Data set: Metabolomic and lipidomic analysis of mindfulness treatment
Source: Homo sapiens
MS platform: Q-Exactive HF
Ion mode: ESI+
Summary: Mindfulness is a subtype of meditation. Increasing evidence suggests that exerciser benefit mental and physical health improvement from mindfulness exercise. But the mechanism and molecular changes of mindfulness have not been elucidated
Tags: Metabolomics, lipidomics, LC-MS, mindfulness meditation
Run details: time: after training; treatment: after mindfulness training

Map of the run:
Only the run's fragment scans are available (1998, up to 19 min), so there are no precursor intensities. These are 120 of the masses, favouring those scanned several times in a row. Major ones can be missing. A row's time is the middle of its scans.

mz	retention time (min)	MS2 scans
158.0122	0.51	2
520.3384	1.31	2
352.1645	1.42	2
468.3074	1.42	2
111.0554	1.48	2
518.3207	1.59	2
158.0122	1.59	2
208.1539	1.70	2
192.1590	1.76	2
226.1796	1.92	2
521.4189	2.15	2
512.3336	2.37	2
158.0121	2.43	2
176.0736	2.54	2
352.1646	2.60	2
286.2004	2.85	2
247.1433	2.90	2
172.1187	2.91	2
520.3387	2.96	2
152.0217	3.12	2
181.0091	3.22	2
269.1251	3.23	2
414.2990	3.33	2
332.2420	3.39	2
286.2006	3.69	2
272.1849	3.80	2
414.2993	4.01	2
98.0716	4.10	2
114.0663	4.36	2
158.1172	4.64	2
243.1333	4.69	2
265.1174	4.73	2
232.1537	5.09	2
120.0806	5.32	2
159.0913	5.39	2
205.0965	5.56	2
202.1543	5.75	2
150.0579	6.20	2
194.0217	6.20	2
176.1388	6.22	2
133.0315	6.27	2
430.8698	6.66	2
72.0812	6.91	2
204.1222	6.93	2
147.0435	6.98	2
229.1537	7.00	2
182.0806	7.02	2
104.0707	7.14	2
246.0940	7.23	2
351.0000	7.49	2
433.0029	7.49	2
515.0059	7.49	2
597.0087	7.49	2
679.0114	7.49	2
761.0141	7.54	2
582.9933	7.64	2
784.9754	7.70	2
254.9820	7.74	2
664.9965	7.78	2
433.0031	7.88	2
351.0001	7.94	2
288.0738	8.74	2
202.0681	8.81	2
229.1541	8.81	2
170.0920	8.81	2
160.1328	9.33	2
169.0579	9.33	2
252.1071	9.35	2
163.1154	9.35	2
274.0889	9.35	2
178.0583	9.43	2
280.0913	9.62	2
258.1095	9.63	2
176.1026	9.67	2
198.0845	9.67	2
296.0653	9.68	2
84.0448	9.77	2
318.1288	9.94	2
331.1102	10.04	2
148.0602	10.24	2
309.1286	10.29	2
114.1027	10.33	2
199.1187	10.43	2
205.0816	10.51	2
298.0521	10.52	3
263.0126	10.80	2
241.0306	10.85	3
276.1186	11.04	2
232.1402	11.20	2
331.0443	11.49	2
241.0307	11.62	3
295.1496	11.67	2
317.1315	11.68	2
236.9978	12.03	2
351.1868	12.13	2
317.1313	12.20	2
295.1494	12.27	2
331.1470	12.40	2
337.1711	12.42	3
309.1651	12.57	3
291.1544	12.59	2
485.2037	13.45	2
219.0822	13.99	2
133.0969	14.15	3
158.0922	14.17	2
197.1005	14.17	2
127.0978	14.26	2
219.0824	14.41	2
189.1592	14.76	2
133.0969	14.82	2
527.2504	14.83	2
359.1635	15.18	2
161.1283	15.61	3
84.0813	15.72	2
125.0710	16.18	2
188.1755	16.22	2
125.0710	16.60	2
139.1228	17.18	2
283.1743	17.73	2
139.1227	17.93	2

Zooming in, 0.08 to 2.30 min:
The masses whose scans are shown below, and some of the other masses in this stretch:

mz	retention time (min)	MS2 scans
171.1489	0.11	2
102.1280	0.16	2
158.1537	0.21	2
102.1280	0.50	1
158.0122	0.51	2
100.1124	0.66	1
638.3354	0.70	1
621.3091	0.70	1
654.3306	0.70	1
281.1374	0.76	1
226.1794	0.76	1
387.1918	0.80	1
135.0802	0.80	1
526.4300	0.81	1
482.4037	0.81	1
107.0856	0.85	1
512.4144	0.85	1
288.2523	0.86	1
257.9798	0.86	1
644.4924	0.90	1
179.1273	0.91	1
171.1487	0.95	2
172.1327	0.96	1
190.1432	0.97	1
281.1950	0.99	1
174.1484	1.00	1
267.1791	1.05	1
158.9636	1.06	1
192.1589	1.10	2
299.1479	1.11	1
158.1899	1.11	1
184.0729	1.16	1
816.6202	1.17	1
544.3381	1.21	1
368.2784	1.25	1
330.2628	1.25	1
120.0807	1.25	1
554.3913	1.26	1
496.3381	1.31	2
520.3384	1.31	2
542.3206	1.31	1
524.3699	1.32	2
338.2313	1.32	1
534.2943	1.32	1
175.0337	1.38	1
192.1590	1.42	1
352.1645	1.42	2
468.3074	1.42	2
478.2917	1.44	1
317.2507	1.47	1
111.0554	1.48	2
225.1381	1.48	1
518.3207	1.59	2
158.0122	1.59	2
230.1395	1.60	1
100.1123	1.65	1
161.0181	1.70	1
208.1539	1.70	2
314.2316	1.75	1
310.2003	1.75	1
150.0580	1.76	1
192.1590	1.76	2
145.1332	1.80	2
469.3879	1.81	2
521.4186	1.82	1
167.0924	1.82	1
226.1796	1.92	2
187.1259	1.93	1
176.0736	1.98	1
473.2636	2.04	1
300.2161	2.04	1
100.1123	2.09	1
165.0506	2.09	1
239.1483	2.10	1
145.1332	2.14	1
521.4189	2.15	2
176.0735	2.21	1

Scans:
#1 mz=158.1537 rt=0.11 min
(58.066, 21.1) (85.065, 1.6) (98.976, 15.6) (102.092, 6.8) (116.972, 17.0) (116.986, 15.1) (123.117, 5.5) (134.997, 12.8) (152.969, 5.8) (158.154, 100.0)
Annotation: [M+H]+ of C9H19NO; a weak lead is 2,2,6,6-Tetramethyl-4-piperidinol, CC1(C)CC(O)CC(C)(C)N1 or something close to it.

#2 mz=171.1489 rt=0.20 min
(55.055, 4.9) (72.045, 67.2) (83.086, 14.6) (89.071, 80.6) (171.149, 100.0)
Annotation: Ion C9H19N2O+, likely [M+H]+ of C9H18N2O; structure open. (p = 0.91).
Structure candidates for C9H18N2O [M+H]+, most likely first: 3-Cyclohexyl-1,1-dimethylurea, CN(C)C(=O)NC1CCCCC1 (0.28) | none of these (0.72)
Annotated peaks: 171.149 = C9H19N2O+ (precursor) | 89.071 = C3H9N2O+ loss of C6H10 | 83.086 = C6H11+ loss of C3H8N2O | 72.045 = C3H6NO+ loss of C6H13N | 55.055 = C4H7+

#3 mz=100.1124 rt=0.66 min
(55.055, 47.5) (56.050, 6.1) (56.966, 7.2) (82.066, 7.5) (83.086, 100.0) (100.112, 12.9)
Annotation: Ion formula C6H14N+; adduct and structure open. (p = 0.92).
Annotated peaks: 100.112 = C6H14N+ (precursor) | 83.086 = C6H11+ loss of NH3 | 56.050 = C3H6N+ loss of C3H8 | 55.055 = C4H7+ loss of C2H7N

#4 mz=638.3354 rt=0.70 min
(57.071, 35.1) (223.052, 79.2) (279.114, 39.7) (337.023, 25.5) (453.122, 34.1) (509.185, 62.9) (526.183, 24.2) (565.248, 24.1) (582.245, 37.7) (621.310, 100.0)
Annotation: [M+NH4]+ of C33H50O7P2; best candidate, uncertain: CC(C)(C)c1ccc(OP2OCC3(CO2)COP(=O)(Oc2ccc(C(C)(C)C)cc2C(C)(C)C)OC3)c(C(C)(C)C)c1. A better scan would help confirm this. (p = 0.50).
Structure candidates for C33H50O7P2 [M+NH4]+, most likely first: CC(C)(C)c1ccc(OP2OCC3(CO2)COP(=O)(Oc2ccc(C(C)(C)C)cc2C(C)(C)C)OC3)c(C(C)(C)C)c1 (0.50) | none of these (0.50)
Annotated peaks: 621.310 = C33H51O7P2+ loss of NH3 | 565.248 = C29H43O7P2+ loss of C4H11N | 509.185 = C25H35O7P2+ | 453.122 = C21H27O7P2+ | 279.114 = C15H20O3P+ | 223.052 = C11H12O3P+ | 57.071 = C4H9+

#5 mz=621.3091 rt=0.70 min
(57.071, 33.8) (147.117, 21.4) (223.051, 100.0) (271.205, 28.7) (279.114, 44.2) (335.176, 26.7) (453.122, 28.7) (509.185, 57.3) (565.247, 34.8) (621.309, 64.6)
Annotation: Elutes with scan 4, and the two masses fit one molecule, C33H50O7P2, as [M+NH4]+ there and [M+H]+ here. The ion is then C33H51O7P2+.
Annotated peaks: 621.309 = C33H51O7P2+ (precursor) | 509.185 = C25H35O7P2+ | 453.122 = C21H27O7P2+ | 279.114 = C15H20O3P+ | 271.205 = C19H27O+ | 223.051 = C11H12O3P+ | 147.117 = C11H15+ | 57.071 = C4H9+

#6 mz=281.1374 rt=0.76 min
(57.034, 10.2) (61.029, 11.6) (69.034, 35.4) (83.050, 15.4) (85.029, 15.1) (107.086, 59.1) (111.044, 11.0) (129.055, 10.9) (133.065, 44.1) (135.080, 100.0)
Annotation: Ion formula C15H21O5+; adduct and structure open. (p = 0.99).
Annotated peaks: 135.080 = C9H11O+ | 133.065 = C9H9O+ | 129.055 = C6H9O3+ | 111.044 = C6H7O2+ | 107.086 = C8H11+ | 85.029 = C4H5O2+ | 83.050 = C5H7O+ | 69.034 = C4H5O+ | 61.029 = C2H5O2+ | 57.034 = C3H5O+

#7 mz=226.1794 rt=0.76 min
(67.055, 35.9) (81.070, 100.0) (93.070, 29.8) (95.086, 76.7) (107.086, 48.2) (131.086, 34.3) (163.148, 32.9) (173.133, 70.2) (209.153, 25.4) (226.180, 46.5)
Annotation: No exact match. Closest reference: Brassylic acid, O=C(O)CCCCCCCCCCCC(=O)O ([M+H-H2O]+ 227.1642), shifted by -0.9840 (+HN -O). Ion formula C13H24NO2+. Most simply O replaced by NH (such as acid to amide), position undetermined. The formula is firmer than the structure.
Annotated peaks: 226.180 = C13H24NO2+ (precursor) | 209.153 = C13H21O2+ loss of NH3 | 173.133 = C13H17+ loss of 2 H2O + NH3 | 163.148 = C12H19+ loss of CH5NO2 | 131.086 = C10H11+ | 107.086 = C8H11+ | 95.086 = C7H11+ | 93.070 = C7H9+ | 81.070 = C6H9+

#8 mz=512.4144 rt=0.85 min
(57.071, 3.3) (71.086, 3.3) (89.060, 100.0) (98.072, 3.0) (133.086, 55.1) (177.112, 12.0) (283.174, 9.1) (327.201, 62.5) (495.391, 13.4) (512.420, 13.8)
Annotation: Ion C26H58NO8+, likely [M+NH4]+ of C26H54O8; structure open. (p = 0.95). Likely class: Organooxygen compounds.
Annotated peaks: 512.420 = C26H58NO8+ (precursor) | 495.391 = C26H55O8+ loss of NH3 | 327.201 = C14H31O8+ | 177.112 = C8H17O4+ | 133.086 = C6H13O3+ | 89.060 = C4H9O2+

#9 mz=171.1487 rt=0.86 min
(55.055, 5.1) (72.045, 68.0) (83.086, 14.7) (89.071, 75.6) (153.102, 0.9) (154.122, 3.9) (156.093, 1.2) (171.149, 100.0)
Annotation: Ion C9H19N2O+, likely [M+H]+ of C9H18N2O; structure open. (p = 0.90).
Structure candidates for C9H18N2O [M+H]+, most likely first: 3-Cyclohexyl-1,1-dimethylurea, CN(C)C(=O)NC1CCCCC1 (0.28) | none of these (0.72)
Annotated peaks: 171.149 = C9H19N2O+ (precursor) | 154.122 = C9H16NO+ loss of NH3 | 89.071 = C3H9N2O+ loss of C6H10 | 83.086 = C6H11+ loss of C3H8N2O | 72.045 = C3H6NO+ loss of C6H13N | 55.055 = C4H7+

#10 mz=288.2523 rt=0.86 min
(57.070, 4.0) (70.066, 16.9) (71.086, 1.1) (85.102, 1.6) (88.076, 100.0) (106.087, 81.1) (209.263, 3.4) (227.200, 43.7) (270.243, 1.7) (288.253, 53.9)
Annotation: Neutral formula C16H33NO3 ([M+H]+); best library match Lauryl diethanolamide, SMILES OCCN(CCO)C(=O)CCCCCCCCCCC. Chain isomers are possible.
Annotated peaks: 288.253 = C16H34NO3+ (precursor) | 270.243 = C16H32NO2+ loss of H2O | 227.200 = C14H27O2+ loss of C2H7NO | 106.087 = C4H12NO2+ | 88.076 = C4H10NO+ | 85.102 = C6H13+ | 71.086 = C5H11+ | 70.066 = C4H8N+

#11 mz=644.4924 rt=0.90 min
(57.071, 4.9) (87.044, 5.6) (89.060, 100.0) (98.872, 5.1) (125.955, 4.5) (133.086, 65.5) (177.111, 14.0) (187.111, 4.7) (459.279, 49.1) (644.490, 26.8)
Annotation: Ion C32H70NO11+, likely [M+NH4]+ of C32H66O11; structure open. (p = 0.89). Likely class: Organooxygen compounds.
Structure candidates for C32H66O11 [M+NH4]+, most likely first: CCCCCCCCCCCCOCCOCCOCCOCCOCCOCCOCCOCCOCCOCCO (0.37) | CC(C)CC(C)CC(CC(C)C)OCCOCCOCCOCCOCCOCCOCCOCCOCCOCCO (0.06) | CCCCCCCCCCC(C)OCCOCCOCCOCCOCCOCCOCCOCCOCCOCCO (in silico) (0.04) | none of these (0.53)
Annotated peaks: 644.490 = C32H70NO11+ (precursor) | 459.279 = C20H43O11+ | 133.086 = C6H13O3+ | 89.060 = C4H9O2+ | 87.044 = C4H7O2+ | 57.071 = C4H9+

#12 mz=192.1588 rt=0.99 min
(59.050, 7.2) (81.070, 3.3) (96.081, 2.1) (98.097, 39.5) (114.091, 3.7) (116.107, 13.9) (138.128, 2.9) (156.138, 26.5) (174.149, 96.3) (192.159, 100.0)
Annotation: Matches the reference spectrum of Triisopropanolamine. Formula C9H21NO3, ion [M+H]+, structure CC(O)CN(CC(C)O)CC(C)O.
Annotated peaks: 192.159 = C9H22NO3+ (precursor) | 174.149 = C9H20NO2+ loss of H2O | 156.138 = C9H18NO+ loss of 2 H2O | 138.128 = C9H16N+ loss of 3 H2O | 116.107 = C6H14NO+ loss of C3H8O2 | 114.091 = C6H12NO+ | 98.097 = C6H12N+ | 96.081 = C6H10N+ | 81.070 = C6H9+ | 59.050 = C3H7O+

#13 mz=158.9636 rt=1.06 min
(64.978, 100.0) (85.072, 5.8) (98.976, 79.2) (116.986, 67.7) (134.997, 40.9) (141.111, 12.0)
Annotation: Likely salt cluster ion. (p = 0.80)

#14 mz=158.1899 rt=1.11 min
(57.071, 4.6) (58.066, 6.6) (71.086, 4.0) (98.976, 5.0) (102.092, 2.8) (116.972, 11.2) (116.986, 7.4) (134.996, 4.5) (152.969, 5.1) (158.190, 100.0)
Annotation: Ion C10H24N+, likely [M+H]+ of C10H23N; structure open.

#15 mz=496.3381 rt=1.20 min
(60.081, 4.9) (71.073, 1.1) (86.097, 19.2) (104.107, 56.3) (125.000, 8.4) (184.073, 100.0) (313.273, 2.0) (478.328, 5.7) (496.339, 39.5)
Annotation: Level 3: LPC 16:0 | C24H50NO7P | [M+H]+. The spectrum gives chain length, not branching or attachment site.
Annotated peaks: 496.339 = C24H51NO7P+ (precursor) | 478.328 = C24H49NO6P+ loss of H2O | 184.073 = C5H15NO4P+ | 125.000 = C2H6O4P+ | 104.107 = C5H14NO+ | 86.097 = C5H12N+ | 60.081 = C3H10N+

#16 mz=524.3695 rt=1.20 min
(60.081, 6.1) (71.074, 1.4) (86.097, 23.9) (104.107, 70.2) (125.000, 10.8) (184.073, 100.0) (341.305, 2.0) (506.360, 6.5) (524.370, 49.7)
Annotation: LPC 18:0, C26H54NO7P, [M+H]+; lysophosphatidylcholine by its class-specific fragments.
Annotated peaks: 524.370 = C26H55NO7P+ (precursor) | 506.360 = C26H53NO6P+ loss of H2O | 184.073 = C5H15NO4P+ | 125.000 = C2H6O4P+ | 104.107 = C5H14NO+ | 86.097 = C5H12N+ | 60.081 = C3H10N+

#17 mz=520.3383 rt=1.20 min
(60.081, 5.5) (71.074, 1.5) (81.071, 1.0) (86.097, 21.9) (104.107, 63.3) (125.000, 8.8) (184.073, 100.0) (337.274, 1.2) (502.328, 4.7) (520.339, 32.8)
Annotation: Level 3: LPC 18:2 | C26H50NO7P | [M+H]+.
Annotated peaks: 520.339 = C26H51NO7P+ (precursor) | 502.328 = C26H49NO6P+ loss of H2O | 184.073 = C5H15NO4P+ | 125.000 = C2H6O4P+ | 104.107 = C5H14NO+ | 86.097 = C5H12N+ | 60.081 = C3H10N+

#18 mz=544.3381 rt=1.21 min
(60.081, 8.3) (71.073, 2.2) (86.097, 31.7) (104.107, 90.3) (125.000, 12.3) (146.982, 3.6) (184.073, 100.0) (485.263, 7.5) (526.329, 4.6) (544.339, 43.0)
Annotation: Lipid LPC 20:4 (C28H50NO7P, [M+H]+); chains and positions are not fixed. (p = 0.94).
Annotated peaks: 544.339 = C28H51NO7P+ (precursor) | 526.329 = C28H49NO6P+ loss of H2O | 184.073 = C5H15NO4P+ | 125.000 = C2H6O4P+ | 104.107 = C5H14NO+ | 86.097 = C5H12N+ | 60.081 = C3H10N+

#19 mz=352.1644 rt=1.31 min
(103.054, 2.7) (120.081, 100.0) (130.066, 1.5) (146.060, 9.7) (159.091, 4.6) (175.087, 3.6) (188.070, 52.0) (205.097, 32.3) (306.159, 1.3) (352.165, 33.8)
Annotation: Putatively H-phe-trp-oh (C20H21N3O3, [M+H]+): NC(Cc1ccccc1)C(=O)NC(Cc1c[nH]c2ccccc12)C(=O)O.
Annotated peaks: 352.165 = C20H22N3O3+ (precursor) | 205.097 = C11H13N2O2+ | 188.070 = C11H10NO2+ | 175.087 = C10H11N2O+ | 159.091 = C10H11N2+ tryptophan immonium | 146.060 = C9H8NO+ | 130.066 = C9H8N+ indolylmethyl (quinolinium) | 120.081 = C8H10N+ phenylalanine immonium | 103.054 = C8H7+

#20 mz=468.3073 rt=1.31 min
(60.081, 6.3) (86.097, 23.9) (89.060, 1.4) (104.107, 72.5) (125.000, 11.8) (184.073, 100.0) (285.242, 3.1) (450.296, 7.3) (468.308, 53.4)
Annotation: Lipid: LPC 14:0 (C22H46NO7P, [M+H]+). Branching and the place of the chain on the backbone are not determined.
Annotated peaks: 468.308 = C22H47NO7P+ (precursor) | 184.073 = C5H15NO4P+ | 125.000 = C2H6O4P+ | 104.107 = C5H14NO+ | 86.097 = C5H12N+ | 60.081 = C3H10N+

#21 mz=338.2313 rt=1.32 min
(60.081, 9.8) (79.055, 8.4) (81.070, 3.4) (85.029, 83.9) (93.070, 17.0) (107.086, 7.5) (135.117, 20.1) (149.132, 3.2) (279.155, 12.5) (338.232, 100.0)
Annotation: Probably CAR 12:3, C19H31NO4, as [M+H]+. (p = 0.72).
Annotated peaks: 338.232 = C19H32NO4+ (precursor) | 135.117 = C10H15+ | 107.086 = C8H11+ | 93.070 = C7H9+ | 85.029 = C4H5O2+ | 81.070 = C6H9+ | 79.055 = C6H7+ | 60.081 = C3H10N+

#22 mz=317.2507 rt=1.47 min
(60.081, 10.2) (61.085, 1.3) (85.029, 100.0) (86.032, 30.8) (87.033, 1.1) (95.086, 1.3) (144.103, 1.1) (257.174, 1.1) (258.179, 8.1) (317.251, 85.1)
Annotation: By mass alone: 85.029 C4H5O2+, 60.081 C3H10N+. Possible markers: 85.029 (the acylcarnitine marker). No formula scored well. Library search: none.

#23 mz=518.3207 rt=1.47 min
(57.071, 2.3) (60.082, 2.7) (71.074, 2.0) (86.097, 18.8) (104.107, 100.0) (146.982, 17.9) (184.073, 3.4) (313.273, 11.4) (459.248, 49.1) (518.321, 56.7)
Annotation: C24H50NO7P, seen as [M+Na]+: LPC 16:0.
Annotated peaks: 518.321 = C24H50NNaO7P+ (precursor) | 459.248 = C21H41NaO7P+ loss of C3H9N | 313.273 = C19H37O3+ | 146.982 = C2H5NaO4P+ | 104.107 = C5H14NO+ | 86.097 = C5H12N+

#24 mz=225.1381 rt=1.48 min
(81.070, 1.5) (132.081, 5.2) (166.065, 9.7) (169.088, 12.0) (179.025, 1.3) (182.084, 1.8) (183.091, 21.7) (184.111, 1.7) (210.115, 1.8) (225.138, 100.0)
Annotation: Ion C15H17N2+, likely [M+H]+ of C15H16N2; structure open. (p = 0.88).
Annotated peaks: 225.138 = C15H17N2+ (precursor) | 183.091 = C12H11N2+ loss of C3H6 | 169.088 = C12H11N+• | 166.065 = C12H8N+ loss of C3H9N | 132.081 = C9H10N+ loss of C6H7N | 81.070 = C6H9+

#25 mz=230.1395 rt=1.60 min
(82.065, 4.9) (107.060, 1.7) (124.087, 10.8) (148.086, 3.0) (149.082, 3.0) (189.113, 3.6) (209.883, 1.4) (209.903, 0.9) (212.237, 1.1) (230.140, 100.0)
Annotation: Ion formula C12H16N5+; adduct and structure open. (p = 0.94). Likely class: Diazines.
Annotated peaks: 230.140 = C12H16N5+ (precursor) | 189.113 = C10H13N4+ loss of C2H3N | 149.082 = C7H9N4+ loss of C5H7N | 148.086 = C8H10N3+ loss of C4H6N2 | 124.087 = C6H10N3+ | 107.060 = C6H7N2+ | 82.065 = C5H8N+

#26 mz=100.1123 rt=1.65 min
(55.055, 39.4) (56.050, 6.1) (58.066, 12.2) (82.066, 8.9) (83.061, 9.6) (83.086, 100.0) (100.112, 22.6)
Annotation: Ion C6H14N+, likely [M+H]+ of C6H13N; structure open. (p = 0.87).
Structure candidates for C6H13N [M+H]+, most likely first: Cyclohexylamine, NC1CCCCC1 (0.21) | CC1CCCCN1 (0.05) | none of these (0.74)
Annotated peaks: 100.112 = C6H14N+ (precursor) | 83.086 = C6H11+ loss of NH3 | 58.066 = C3H8N+ loss of C3H6 | 56.050 = C3H6N+ loss of C3H8 | 55.055 = C4H7+ loss of C2H7N

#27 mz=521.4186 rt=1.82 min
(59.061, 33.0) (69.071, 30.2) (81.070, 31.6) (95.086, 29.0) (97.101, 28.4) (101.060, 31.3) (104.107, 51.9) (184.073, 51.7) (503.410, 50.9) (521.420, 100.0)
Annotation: Mass differences fit H2O to 503.410. By mass alone: 104.107 C5H14NO+, 101.060 C5H9O2+, 97.101 C7H13+, 95.086 C7H11+, 81.070 C6H9+, 69.071 C5H9+. Possible markers: 104.107 (choline). No formula scored well. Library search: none.

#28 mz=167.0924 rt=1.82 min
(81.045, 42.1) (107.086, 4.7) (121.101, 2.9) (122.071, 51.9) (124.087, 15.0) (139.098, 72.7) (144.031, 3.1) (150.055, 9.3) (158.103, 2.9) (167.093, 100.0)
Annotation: [M+H]+ of C7H10N4O; best candidate, uncertain: 4-amino-5-formamidomethyl-2-methylpyrimidine, Cc1ncc(CNC=O)c(N)n1. (p = 0.63).
Structure candidates for C7H10N4O [M+H]+, most likely first: 4-amino-5-formamidomethyl-2-methylpyrimidine, Cc1ncc(CNC=O)c(N)n1 (0.63) | none of these (0.37)
Annotated peaks: 167.093 = C7H11N4O+ (precursor) | 139.098 = C6H11N4+ loss of CO | 124.087 = C6H10N3+ loss of HNCO | 122.071 = C6H8N3+ loss of CH3NO | 81.045 = C4H5N2+ loss of C3H6N2O

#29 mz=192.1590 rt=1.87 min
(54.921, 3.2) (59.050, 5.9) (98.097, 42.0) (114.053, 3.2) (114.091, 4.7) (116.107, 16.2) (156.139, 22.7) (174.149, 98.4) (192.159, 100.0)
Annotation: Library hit: Triisopropanolamine; C9H21NO3; [M+H]+; CC(O)CN(CC(C)O)CC(C)O. Regioisomers cannot be ruled out by MS2.
Annotated peaks: 192.159 = C9H22NO3+ (precursor) | 174.149 = C9H20NO2+ loss of H2O | 156.139 = C9H18NO+ loss of 2 H2O | 116.107 = C6H14NO+ loss of C3H8O2 | 114.091 = C6H12NO+ | 98.097 = C6H12N+ | 59.050 = C3H7O+

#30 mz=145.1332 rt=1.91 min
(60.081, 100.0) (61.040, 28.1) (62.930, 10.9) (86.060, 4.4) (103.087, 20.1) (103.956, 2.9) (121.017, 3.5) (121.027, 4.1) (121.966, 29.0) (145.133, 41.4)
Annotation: [M+H]+ of C7H16N2O; a weak lead is 1,3-Dipropan-2-ylurea, CC(C)NC(=O)NC(C)C or something close to it. (p = 0.63).
Structure candidates for C7H16N2O [M+H]+, most likely first: 1,3-Dipropan-2-ylurea, CC(C)NC(=O)NC(C)C (0.40) | none of these (0.60)
Annotated peaks: 145.133 = C7H17N2O+ (precursor) | 103.087 = C4H11N2O+ loss of C3H6 | 86.060 = C4H8NO+ loss of C3H9N | 60.081 = C3H10N+ loss of C4H7NO

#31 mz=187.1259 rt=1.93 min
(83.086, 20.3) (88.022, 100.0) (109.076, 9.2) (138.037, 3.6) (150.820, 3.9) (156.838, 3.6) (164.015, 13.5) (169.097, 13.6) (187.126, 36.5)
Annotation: Ion C9H19N2S+, likely [M+H]+ of C9H18N2S; structure open. (p = 0.72).
Structure candidates for C9H18N2S [M+H]+, most likely first: N,4-diethyl-4-methyl-1,3-thiazinan-2-imine, CCN=C1NC(C)(CC)CCS1 (0.06) | 3-cyclohexyl-1,1-dimethylthiourea, CN(C)C(=S)NC1CCCCC1 (0.05) | CSCC(N)=NC1CCCCC1 (in silico) (0.03) | none of these (0.86)
Annotated peaks: 187.126 = C9H19N2S+ (precursor) | 109.076 = C6H9N2+ | 88.022 = C3H6NS+ loss of C6H13N | 83.086 = C6H11+

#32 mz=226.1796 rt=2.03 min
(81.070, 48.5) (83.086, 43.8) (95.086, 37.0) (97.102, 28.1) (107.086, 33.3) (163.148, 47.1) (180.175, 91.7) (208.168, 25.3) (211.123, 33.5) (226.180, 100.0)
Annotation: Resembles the [M+H-H2O]+ spectrum of FA 13:1;O2 (m/z 227.1642); the precursor differs by +HN -O. That gives C13H24NO2+. The formula is firmer than the structure.
Annotated peaks: 226.180 = C13H24NO2+ (precursor) | 180.175 = C12H22N+ loss of CH2O2 | 163.148 = C12H19+ loss of CH5NO2 | 107.086 = C8H11+ | 97.102 = C7H13+ | 95.086 = C7H11+ | 83.086 = C6H11+ | 81.070 = C6H9+

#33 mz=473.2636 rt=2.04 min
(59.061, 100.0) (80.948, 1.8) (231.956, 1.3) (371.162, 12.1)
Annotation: Tentative composition C26H37N2O6+. (p = 0.51).
Annotated peaks: 59.061 = C2H7N2+

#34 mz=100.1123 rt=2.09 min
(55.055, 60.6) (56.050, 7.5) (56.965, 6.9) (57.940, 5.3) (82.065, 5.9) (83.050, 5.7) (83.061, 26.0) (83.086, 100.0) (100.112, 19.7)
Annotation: Ion formula C6H14N+; adduct and structure open. (p = 1.00). Likely class: Organonitrogen compounds.
Annotated peaks: 100.112 = C6H14N+ (precursor) | 83.086 = C6H11+ loss of NH3 | 56.050 = C3H6N+ loss of C3H8 | 55.055 = C4H7+ loss of C2H7N

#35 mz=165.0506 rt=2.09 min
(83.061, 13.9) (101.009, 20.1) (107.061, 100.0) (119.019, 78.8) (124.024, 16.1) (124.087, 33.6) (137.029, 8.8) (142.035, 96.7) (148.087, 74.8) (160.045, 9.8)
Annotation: Probably not a sample metabolite as such: magnesium adduct ion, MgC6H9N2O2+. (p = 0.51)

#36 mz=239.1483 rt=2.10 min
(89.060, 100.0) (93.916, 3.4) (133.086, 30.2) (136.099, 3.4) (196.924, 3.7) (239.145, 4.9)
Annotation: [M+H]+ of C10H22O6; best candidate, uncertain: pentaethylene glycol, OCCOCCOCCOCCOCCO. (p = 0.65). Likely class: Organooxygen compounds.
Structure candidates for C10H22O6 [M+H]+, most likely first: pentaethylene glycol, OCCOCCOCCOCCOCCO (0.65) | none of these (0.35)
Annotated peaks: 133.086 = C6H13O3+ | 89.060 = C4H9O2+

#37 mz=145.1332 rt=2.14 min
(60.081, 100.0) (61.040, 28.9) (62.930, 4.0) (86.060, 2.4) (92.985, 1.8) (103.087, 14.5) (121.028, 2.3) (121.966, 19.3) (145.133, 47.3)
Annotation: [M+H]+ of C7H16N2O; a weak lead is 1,3-Dipropan-2-ylurea, CC(C)NC(=O)NC(C)C or something close to it. (p = 0.63).
Structure candidates for C7H16N2O [M+H]+, most likely first: 1,3-Dipropan-2-ylurea, CC(C)NC(=O)NC(C)C (0.40) | none of these (0.60)
Annotated peaks: 145.133 = C7H17N2O+ (precursor) | 103.087 = C4H11N2O+ loss of C3H6 | 60.081 = C3H10N+ loss of C4H7NO

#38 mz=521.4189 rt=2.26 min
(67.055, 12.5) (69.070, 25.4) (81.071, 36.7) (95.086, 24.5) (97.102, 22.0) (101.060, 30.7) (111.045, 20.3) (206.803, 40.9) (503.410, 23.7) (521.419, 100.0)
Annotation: Mass differences fit H2O to 503.410. By mass alone: 111.045 C6H7O2+, 101.060 C5H9O2+, 97.102 C7H13+, 95.086 C7H11+, 81.071 C6H9+, 69.070 C5H9+, 67.055 C5H7+. No formula scored well. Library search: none.

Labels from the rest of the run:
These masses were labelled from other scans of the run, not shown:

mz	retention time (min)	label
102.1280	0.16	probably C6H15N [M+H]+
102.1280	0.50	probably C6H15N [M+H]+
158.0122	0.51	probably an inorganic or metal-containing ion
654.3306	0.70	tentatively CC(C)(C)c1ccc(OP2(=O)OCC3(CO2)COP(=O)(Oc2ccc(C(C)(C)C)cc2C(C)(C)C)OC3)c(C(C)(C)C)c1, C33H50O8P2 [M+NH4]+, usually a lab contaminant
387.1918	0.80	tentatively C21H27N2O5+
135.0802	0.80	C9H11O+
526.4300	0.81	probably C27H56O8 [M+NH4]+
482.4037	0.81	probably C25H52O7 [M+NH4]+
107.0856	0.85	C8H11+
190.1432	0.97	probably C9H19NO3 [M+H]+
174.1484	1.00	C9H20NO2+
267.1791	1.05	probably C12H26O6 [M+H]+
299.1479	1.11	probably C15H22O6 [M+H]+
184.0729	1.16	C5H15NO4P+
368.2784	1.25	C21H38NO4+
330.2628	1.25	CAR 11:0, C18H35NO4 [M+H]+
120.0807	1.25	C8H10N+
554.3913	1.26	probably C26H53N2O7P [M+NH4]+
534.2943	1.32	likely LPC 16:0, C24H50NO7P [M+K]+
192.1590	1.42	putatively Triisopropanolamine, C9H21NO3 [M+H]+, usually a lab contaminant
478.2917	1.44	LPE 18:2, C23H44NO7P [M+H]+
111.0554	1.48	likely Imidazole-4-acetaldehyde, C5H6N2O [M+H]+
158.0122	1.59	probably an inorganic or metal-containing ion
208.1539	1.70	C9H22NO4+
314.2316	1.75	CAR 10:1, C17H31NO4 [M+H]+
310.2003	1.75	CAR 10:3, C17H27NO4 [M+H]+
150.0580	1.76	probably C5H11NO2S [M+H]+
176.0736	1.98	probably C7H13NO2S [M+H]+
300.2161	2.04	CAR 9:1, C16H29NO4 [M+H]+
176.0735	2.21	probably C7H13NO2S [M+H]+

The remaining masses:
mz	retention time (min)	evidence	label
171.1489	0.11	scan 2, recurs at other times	probably C9H18N2O [M+H]+ (perhaps background, or a peak's tail)
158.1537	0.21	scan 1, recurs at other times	tentatively 2,2,6,6-Tetramethyl-4-piperidinol or an isomer, C9H19NO [M+H]+, usually a lab contaminant (perhaps background, or a peak's tail)
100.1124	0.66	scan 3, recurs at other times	C6H14N+ (perhaps background, or a peak's tail)
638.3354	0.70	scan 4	tentatively CC(C)(C)c1ccc(OP2OCC3(CO2)COP(=O)(Oc2ccc(C(C)(C)C)cc2C(C)(C)C)OC3)c(C(C)(C)C)c1, C33H50O7P2 [M+NH4]+, usually a lab contaminant
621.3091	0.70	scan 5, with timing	probably [M+H]+ of the molecule that gives 638.3354 (C33H50O7P2), usually a lab contaminant
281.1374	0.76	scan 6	C15H21O5+
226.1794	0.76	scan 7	C13H24NO2+
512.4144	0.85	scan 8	probably C26H54O8 [M+NH4]+
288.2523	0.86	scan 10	putatively Lauryl diethanolamide or an isomer, C16H33NO3 [M+H]+, usually a lab contaminant
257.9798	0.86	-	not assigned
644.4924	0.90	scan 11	probably C32H66O11 [M+NH4]+
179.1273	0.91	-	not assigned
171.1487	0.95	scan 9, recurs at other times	probably C9H18N2O [M+H]+ (perhaps background, or a peak's tail)
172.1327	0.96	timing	probably [M+H-H2O]+ of the molecule that gives 190.1432 (C9H19NO3)
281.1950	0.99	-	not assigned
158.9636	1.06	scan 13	probably a salt cluster ion
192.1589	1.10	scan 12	putatively Triisopropanolamine, C9H21NO3 [M+H]+, usually a lab contaminant
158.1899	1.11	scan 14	probably C10H23N [M+H]+
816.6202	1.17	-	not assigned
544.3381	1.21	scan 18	LPC 20:4, C28H50NO7P [M+H]+
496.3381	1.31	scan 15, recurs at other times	LPC 16:0, C24H50NO7P [M+H]+ (perhaps background, or a peak's tail)
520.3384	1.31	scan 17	LPC 18:2, C26H50NO7P [M+H]+
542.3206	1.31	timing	probably [M+Na]+ of the molecule that gives 520.3384 (LPC 18:2)
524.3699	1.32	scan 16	LPC 18:0, C26H54NO7P [M+H]+
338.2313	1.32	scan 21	likely CAR 12:3, C19H31NO4 [M+H]+
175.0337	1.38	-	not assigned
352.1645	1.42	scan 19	putatively H-phe-trp-oh, C20H21N3O3 [M+H]+
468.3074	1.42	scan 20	LPC 14:0, C22H46NO7P [M+H]+
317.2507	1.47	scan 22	not assigned
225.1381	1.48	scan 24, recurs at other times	probably C15H16N2 [M+H]+ (perhaps background, or a peak's tail)
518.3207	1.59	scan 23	putatively LPC 16:0, C24H50NO7P [M+Na]+
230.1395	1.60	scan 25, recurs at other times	C12H16N5+ (perhaps background, or a peak's tail)
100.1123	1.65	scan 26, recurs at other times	probably C6H13N [M+H]+ (perhaps background, or a peak's tail)
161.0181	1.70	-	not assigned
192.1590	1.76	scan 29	putatively Triisopropanolamine, C9H21NO3 [M+H]+, usually a lab contaminant
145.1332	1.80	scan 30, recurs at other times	tentatively 1,3-Dipropan-2-ylurea or an isomer, C7H16N2O [M+H]+, usually a lab contaminant (perhaps background, or a peak's tail)
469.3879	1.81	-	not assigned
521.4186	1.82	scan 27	not assigned
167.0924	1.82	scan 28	tentatively 4-amino-5-formamidomethyl-2-methylpyrimidine, C7H10N4O [M+H]+
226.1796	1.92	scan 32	C13H24NO2+
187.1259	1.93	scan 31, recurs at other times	probably C9H18N2S [M+H]+ (perhaps background, or a peak's tail)
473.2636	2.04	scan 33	tentatively C26H37N2O6+
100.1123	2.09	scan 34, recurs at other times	C6H14N+ (perhaps background, or a peak's tail)
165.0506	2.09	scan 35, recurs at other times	probably a magnesium adduct ion (perhaps background, or a peak's tail)
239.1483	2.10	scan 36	tentatively pentaethylene glycol, C10H22O6 [M+H]+, usually a lab contaminant
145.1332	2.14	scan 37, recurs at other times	tentatively 1,3-Dipropan-2-ylurea or an isomer, C7H16N2O [M+H]+, usually a lab contaminant (perhaps background, or a peak's tail)
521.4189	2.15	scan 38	not assigned

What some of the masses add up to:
- At 0.70 min, 2 masses probably come from one molecule, tentatively CC(C)(C)c1ccc(OP2OCC3(CO2)COP(=O)(Oc2ccc(C(C)(C)C)cc2C(C)(C)C)OC3)c(C(C)(C)C)c1 (C33H50O7P2), usually a lab contaminant: 638.3354 [M+NH4]+ and 621.3091 [M+H]+.
- At 0.97 min, 2 masses probably come from one molecule, C9H19NO3: 190.1432 [M+H]+ and 172.1327 [M+H-H2O]+.
- At 1.31 min, 2 masses probably come from one molecule, LPC 18:2 (C26H50NO7P): 520.3384 [M+H]+ and 542.3206 [M+Na]+.